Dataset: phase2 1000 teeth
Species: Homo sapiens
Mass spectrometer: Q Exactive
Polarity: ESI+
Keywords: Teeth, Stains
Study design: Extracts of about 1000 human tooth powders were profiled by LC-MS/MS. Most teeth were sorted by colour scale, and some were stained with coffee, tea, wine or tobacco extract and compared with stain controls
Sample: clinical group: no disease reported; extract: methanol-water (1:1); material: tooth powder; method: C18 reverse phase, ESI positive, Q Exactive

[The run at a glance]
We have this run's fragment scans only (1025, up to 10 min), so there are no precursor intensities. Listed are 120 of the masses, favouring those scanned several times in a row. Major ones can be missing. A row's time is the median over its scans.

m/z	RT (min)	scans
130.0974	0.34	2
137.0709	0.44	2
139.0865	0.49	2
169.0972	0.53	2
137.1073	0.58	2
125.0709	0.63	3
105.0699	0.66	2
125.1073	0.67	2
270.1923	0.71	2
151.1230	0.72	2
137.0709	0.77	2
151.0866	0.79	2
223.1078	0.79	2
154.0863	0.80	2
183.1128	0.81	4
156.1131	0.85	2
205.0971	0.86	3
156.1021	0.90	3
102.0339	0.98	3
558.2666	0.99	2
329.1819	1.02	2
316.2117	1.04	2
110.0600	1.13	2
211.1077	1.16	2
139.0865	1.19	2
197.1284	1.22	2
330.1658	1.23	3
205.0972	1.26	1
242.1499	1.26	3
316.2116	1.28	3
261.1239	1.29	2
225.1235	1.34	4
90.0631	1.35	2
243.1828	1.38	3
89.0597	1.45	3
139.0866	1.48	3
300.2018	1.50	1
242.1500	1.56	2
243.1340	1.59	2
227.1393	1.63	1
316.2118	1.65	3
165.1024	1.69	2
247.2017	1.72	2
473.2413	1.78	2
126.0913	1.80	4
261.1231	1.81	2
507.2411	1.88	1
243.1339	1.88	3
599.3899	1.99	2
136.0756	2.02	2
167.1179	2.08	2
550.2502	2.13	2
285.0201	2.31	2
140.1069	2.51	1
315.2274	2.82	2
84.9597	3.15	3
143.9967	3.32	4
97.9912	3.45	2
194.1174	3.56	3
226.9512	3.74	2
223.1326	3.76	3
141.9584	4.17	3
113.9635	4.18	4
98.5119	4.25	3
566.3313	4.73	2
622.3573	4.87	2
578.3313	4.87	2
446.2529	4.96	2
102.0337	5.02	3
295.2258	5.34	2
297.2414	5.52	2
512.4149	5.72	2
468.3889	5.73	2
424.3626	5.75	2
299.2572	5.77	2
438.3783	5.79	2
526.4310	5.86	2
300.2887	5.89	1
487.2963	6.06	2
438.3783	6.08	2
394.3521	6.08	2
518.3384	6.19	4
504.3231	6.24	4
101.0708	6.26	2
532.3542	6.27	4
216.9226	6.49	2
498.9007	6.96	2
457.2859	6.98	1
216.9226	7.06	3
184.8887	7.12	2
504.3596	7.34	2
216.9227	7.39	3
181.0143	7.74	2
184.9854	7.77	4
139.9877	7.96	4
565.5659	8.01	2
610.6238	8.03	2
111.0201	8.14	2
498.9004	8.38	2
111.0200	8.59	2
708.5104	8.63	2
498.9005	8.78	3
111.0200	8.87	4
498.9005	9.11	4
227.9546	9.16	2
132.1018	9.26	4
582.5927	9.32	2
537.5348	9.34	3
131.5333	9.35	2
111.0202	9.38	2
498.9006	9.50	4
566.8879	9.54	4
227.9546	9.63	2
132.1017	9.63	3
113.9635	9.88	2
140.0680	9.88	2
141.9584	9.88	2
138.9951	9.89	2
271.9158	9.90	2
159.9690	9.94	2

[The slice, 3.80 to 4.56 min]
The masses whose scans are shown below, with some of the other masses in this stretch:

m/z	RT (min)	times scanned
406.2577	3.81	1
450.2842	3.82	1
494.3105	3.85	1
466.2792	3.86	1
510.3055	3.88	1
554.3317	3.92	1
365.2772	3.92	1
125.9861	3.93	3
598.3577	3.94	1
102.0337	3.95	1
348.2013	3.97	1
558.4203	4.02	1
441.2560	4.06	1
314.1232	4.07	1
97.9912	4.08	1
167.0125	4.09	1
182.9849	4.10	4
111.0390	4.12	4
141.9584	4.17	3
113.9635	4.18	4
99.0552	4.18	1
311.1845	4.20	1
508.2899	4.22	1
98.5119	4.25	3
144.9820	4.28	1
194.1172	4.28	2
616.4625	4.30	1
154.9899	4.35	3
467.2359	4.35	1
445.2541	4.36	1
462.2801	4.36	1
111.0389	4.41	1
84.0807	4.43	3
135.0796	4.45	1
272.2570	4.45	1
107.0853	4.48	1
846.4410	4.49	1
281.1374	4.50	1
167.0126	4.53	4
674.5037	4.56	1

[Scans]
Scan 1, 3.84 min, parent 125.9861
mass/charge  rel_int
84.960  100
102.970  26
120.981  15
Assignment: Reads as calcium adduct ion (CaC3H4NO2+).

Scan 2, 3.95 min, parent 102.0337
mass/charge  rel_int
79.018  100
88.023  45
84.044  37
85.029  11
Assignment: Ion formula probably C7H4N+. Another ion of the same compound would help confirm this. Much of the strong signal is not assigned to this ion.

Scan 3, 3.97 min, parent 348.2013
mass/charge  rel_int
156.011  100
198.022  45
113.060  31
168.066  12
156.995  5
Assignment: C16H30NO7+; most likely C16H26O7 as [M+NH4]+. No structure assigned. Much of the strong signal is not assigned to this ion.

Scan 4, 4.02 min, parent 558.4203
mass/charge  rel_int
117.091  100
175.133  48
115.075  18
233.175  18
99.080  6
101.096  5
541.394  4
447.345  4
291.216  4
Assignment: Tentatively PPG (9), CC(O)COC(C)COC(C)COC(C)COC(C)COC(C)COC(C)COC(C)COC(C)CO (C27H56O10, [M+NH4]+).
Candidates for C27H56O10 [M+NH4]+, with the chance of each:
  PPG (9), CC(O)COC(C)COC(C)COC(C)COC(C)COC(C)COC(C)COC(C)COC(C)CO (0.67)
  something else (0.33)
Annotated peaks:
  99.080 = C6H11O+
  101.096 = C6H13O+
  115.075 = C6H11O2+
  117.091 = C6H13O2+
  175.133 = C9H19O3+
  233.175 = C12H25O4+
  291.216 = C15H31O5+
  541.394 = C27H57O10+

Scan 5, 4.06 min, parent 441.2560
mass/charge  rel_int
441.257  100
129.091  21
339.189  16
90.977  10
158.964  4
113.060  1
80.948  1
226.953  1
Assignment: By mass alone: 129.091 C7H13O2+, 113.060 C6H9O2+.

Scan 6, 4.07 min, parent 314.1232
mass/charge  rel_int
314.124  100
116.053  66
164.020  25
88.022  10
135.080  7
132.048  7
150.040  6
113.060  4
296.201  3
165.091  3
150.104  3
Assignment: Tentative formulas, best first: C15H24NO2S2+, score 0.53. The first would be C15H23NO2S2 as [M+H]+. Assuming C15H24NO2S2+: assigned ions: 165.091 C10H13O2+, 164.020 C5H10NOS2+, 150.040 C5H12NS2+, 135.080 C9H11O+, 132.048 C5H10NOS+, 116.053 C5H10NS+, 113.060 C6H9O2+, 88.022 C3H6NS+.

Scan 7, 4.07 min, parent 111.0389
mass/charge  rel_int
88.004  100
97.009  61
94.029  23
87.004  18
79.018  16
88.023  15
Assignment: No confident match or formula.

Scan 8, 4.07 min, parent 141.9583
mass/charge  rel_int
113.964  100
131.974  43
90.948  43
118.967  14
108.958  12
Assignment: Reads as inorganic or metal-containing ion.

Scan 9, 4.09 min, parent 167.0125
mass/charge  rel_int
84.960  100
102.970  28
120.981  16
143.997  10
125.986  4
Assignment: Reads as inorganic or metal-containing ion.

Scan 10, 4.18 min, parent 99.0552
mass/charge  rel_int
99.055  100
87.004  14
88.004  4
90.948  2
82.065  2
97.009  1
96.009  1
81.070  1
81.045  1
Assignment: C4H7N2O+; most likely C4H6N2O as [M+H]+. No structure assigned.

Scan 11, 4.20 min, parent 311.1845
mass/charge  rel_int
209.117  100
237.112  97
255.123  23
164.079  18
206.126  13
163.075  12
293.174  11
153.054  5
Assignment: C17H27O5+; most likely C17H26O5 as [M+H]+. No structure assigned.
Annotated peaks:
  153.054 = C8H9O3+
  163.075 = C10H11O2+
  209.117 = C12H17O3+
  237.112 = C13H17O4+
  255.123 = C13H19O5+
  293.174 = C17H25O4+

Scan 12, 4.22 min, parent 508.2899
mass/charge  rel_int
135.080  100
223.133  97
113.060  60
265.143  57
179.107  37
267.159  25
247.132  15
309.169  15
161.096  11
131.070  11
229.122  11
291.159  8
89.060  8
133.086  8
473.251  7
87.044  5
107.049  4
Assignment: C27H42NO8+; most likely C27H38O8 as [M+NH4]+. No structure assigned.
Annotated peaks:
  87.044 = C4H7O2+
  107.049 = C7H7O+
  113.060 = C6H9O2+
  131.070 = C6H11O3+
  135.080 = C9H11O+
  161.096 = C11H13O+
  179.107 = C11H15O2+
  223.133 = C13H19O3+
  229.122 = C15H17O2+
  247.132 = C15H19O3+
  265.143 = C15H21O4+
  267.159 = C15H23O4+
  291.159 = C17H23O4+
  309.169 = C17H25O5+

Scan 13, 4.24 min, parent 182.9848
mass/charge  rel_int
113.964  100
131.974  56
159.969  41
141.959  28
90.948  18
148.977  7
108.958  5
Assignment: Reads as iron adduct ion (FeC5H7N2O2+).

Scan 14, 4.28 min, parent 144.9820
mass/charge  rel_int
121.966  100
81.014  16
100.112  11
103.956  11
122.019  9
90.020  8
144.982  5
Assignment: Reads as inorganic or metal-containing ion. This scan alone may not settle the call.

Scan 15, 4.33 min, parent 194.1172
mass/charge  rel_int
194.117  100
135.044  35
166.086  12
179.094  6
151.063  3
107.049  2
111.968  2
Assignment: The ion is C11H16NO2+.
Candidates, with the chance of each:
  Ethyl 4-(dimethylamino)benzoate, CCOC(=O)c1ccc(N(C)C)cc1 as [M+H]+ (0.24)
  2-ethoxy-4-[1-hydroxy-2-(methylamino)ethyl]phenol, CCOc1cc(C(O)CNC)ccc1O as [M+H-H2O]+ (0.07)
  something else (0.69)
Annotated peaks:
  107.049 = C7H7O+
  135.044 = C8H7O2+
  166.086 = C9H12NO2+
  179.094 = C10H13NO2+•
  194.117 = C11H16NO2+ (precursor)

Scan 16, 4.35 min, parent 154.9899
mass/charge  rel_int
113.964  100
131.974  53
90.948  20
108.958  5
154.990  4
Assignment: Reads as inorganic or metal-containing ion.

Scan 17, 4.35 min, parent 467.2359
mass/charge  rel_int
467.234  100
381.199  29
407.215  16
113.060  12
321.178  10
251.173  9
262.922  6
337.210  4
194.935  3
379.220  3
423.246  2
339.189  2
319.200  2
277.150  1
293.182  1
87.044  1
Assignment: C21H36N2NaO8+; most likely C21H36N2O8 as [M+Na]+. No structure assigned. Class: Carboxylic acids and derivatives.
Annotated peaks:
  87.044 = C4H7O2+
  113.060 = C6H9O2+
  251.173 = C12H24N2NaO2+
  319.200 = C16H28N2NaO3+
  321.178 = C15H26N2NaO4+
  337.210 = C16H30N2NaO4+
  339.189 = C15H28N2NaO5+
  379.220 = C18H32N2NaO5+
  381.199 = C17H30N2NaO6+
  407.215 = C19H32N2NaO6+
  423.246 = C20H36N2NaO6+
  467.234 = C21H36N2NaO8+ (precursor)

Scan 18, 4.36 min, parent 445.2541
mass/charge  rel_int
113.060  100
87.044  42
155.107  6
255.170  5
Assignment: Comes out with scan 17, and the two masses fit one molecule, C21H36N2O8, as [M+Na]+ there and [M+H]+ here. That would make the ion C21H37N2O8+.
Annotated peaks:
  87.044 = C4H7O2+
  113.060 = C6H9O2+
  155.107 = C9H15O2+
  255.170 = C13H23N2O3+

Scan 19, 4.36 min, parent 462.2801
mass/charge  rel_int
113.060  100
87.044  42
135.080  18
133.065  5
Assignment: Comes out with scan 17, and the two masses fit one molecule, C21H36N2O8, as [M+Na]+ there and [M+NH4]+ here. The ion is then C21H40N3O8+.
Annotated peaks:
  87.044 = C4H7O2+
  113.060 = C6H9O2+
  133.065 = C9H9O+
  135.080 = C9H11O+

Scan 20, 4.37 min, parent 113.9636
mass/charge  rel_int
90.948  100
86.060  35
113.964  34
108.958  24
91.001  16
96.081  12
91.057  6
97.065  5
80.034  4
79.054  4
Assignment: No confident match or formula.

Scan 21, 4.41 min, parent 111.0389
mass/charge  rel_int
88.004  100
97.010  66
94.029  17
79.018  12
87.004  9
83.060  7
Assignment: No confident match or formula.

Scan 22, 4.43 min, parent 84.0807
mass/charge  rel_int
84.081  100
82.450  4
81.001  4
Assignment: The ion is C5H10N+. This scan alone may not settle the call.

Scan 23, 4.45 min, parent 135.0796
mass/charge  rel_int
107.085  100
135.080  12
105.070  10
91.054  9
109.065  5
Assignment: C9H11O+; most likely C9H10O as [M+H]+. No structure assigned. Class: Benzene and substituted derivatives.
Candidates for C9H10O [M+H]+, with the chance of each:
  3,4-Dimethylbenzaldehyde, Cc1ccc(C=O)cc1C (0.15)
  2,4-Dimethylbenzaldehyde, Cc1ccc(C=O)c(C)c1 (0.07)
  3,5-Dimethylbenzaldehyde, Cc1cc(C)cc(C=O)c1 (0.04)
  something else (0.74)
Annotated peaks:
  91.054 = C7H7+
  105.070 = C8H9+
  107.085 = C8H11+
  109.065 = C7H9O+
  135.080 = C9H11O+ (precursor)

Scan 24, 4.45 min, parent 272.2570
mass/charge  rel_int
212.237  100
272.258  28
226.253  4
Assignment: C16H34NO2+; most likely C16H33NO2 as [M+H]+. No structure assigned.
Candidates for C16H33NO2 [M+H]+, with the chance of each:
  N-(3-hydroxytetradecan-2-yl)acetamide, CCCCCCCCCCCC(O)C(C)NC(C)=O (0.18)
  CCCCCCCCCCCC(OC(C)=O)C(C)N (in silico) (0.06)
  CC(=O)NCCCCCCCCCCCC(C)(C)O (in silico) (0.03)
  something else (0.73)
Annotated peaks:
  212.237 = C14H30N+
  226.253 = C15H32N+
  272.258 = C16H34NO2+ (precursor)

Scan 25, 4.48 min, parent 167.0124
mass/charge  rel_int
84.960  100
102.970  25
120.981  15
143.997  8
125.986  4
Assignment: Reads as inorganic or metal-containing ion.

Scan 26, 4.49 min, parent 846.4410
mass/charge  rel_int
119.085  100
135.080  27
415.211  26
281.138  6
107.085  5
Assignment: [2M+NH4]+ of C24H30O6; a weak lead is Dimethyldibenzylidene sorbitol, Cc1ccc(C2OC3COC(c4ccc(C)c(C)c4)OC3C(C(O)CO)O2)cc1C or something close to it. Another ion of the same compound would help confirm this.
Annotated peaks:
  107.085 = C8H11+
  119.085 = C9H11+
  135.080 = C9H11O+
  281.138 = C15H21O5+
  415.211 = C24H31O6+

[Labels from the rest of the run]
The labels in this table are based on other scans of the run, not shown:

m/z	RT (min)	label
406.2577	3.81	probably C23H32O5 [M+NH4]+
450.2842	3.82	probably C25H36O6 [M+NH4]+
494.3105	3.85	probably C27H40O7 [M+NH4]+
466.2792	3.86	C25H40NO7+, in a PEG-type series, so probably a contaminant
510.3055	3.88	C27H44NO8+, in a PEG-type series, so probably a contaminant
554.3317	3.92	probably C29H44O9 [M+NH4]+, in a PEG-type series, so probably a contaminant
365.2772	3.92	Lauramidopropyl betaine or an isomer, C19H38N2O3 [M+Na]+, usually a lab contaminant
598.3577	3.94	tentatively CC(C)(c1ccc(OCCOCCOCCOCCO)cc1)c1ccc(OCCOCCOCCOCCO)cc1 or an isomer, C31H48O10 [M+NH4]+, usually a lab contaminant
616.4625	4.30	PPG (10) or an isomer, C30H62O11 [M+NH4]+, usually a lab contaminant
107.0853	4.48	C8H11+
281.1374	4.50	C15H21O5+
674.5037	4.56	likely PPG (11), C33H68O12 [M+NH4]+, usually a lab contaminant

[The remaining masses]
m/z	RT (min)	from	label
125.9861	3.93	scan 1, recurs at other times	probably a calcium adduct ion (perhaps background, or a peak's tail)
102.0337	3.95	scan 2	tentatively C7H4N+ (the spectrum may be mixed)
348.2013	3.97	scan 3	probably C16H26O7 [M+NH4]+ (the spectrum may be mixed)
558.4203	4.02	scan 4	tentatively PPG (9), C27H56O10 [M+NH4]+, usually a lab contaminant
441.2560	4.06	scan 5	unassigned
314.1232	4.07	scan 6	unassigned
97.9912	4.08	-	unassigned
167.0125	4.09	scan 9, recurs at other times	probably an inorganic or metal-containing ion (perhaps background, or a peak's tail)
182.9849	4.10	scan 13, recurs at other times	probably an iron adduct ion (perhaps background, or a peak's tail)
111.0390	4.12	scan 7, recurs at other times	unassigned (perhaps background, or a peak's tail)
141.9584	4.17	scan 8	probably an inorganic or metal-containing ion
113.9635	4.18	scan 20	unassigned
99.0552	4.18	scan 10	probably C4H6N2O [M+H]+
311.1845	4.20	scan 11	probably C17H26O5 [M+H]+
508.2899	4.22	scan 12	probably C27H38O8 [M+NH4]+
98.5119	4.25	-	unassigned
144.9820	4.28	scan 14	probably an inorganic or metal-containing ion
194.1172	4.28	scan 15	C11H16NO2+
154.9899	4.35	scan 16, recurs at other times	probably an inorganic or metal-containing ion (perhaps background, or a peak's tail)
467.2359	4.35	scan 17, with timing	probably [M+Na]+ of the molecule that gives 445.2541 (C21H36N2O8)
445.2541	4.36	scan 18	probably C21H36N2O8 [M+H]+
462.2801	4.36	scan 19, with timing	probably [M+NH4]+ of the molecule that gives 445.2541 (C21H36N2O8)
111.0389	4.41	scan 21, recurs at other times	unassigned (perhaps background, or a peak's tail)
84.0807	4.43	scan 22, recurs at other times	probably C5H10N+ (perhaps background, or a peak's tail)
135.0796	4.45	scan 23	probably C9H10O [M+H]+
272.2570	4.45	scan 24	probably C16H33NO2 [M+H]+
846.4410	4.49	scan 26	tentatively Dimethyldibenzylidene sorbitol or an isomer, C24H30O6 [2M+NH4]+
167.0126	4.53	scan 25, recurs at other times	probably an inorganic or metal-containing ion (perhaps background, or a peak's tail)

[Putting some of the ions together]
- At 4.36 min, 3 masses probably come from one molecule, C21H36N2O8: 445.2541 [M+H]+, 467.2359 [M+Na]+ and 462.2801 [M+NH4]+.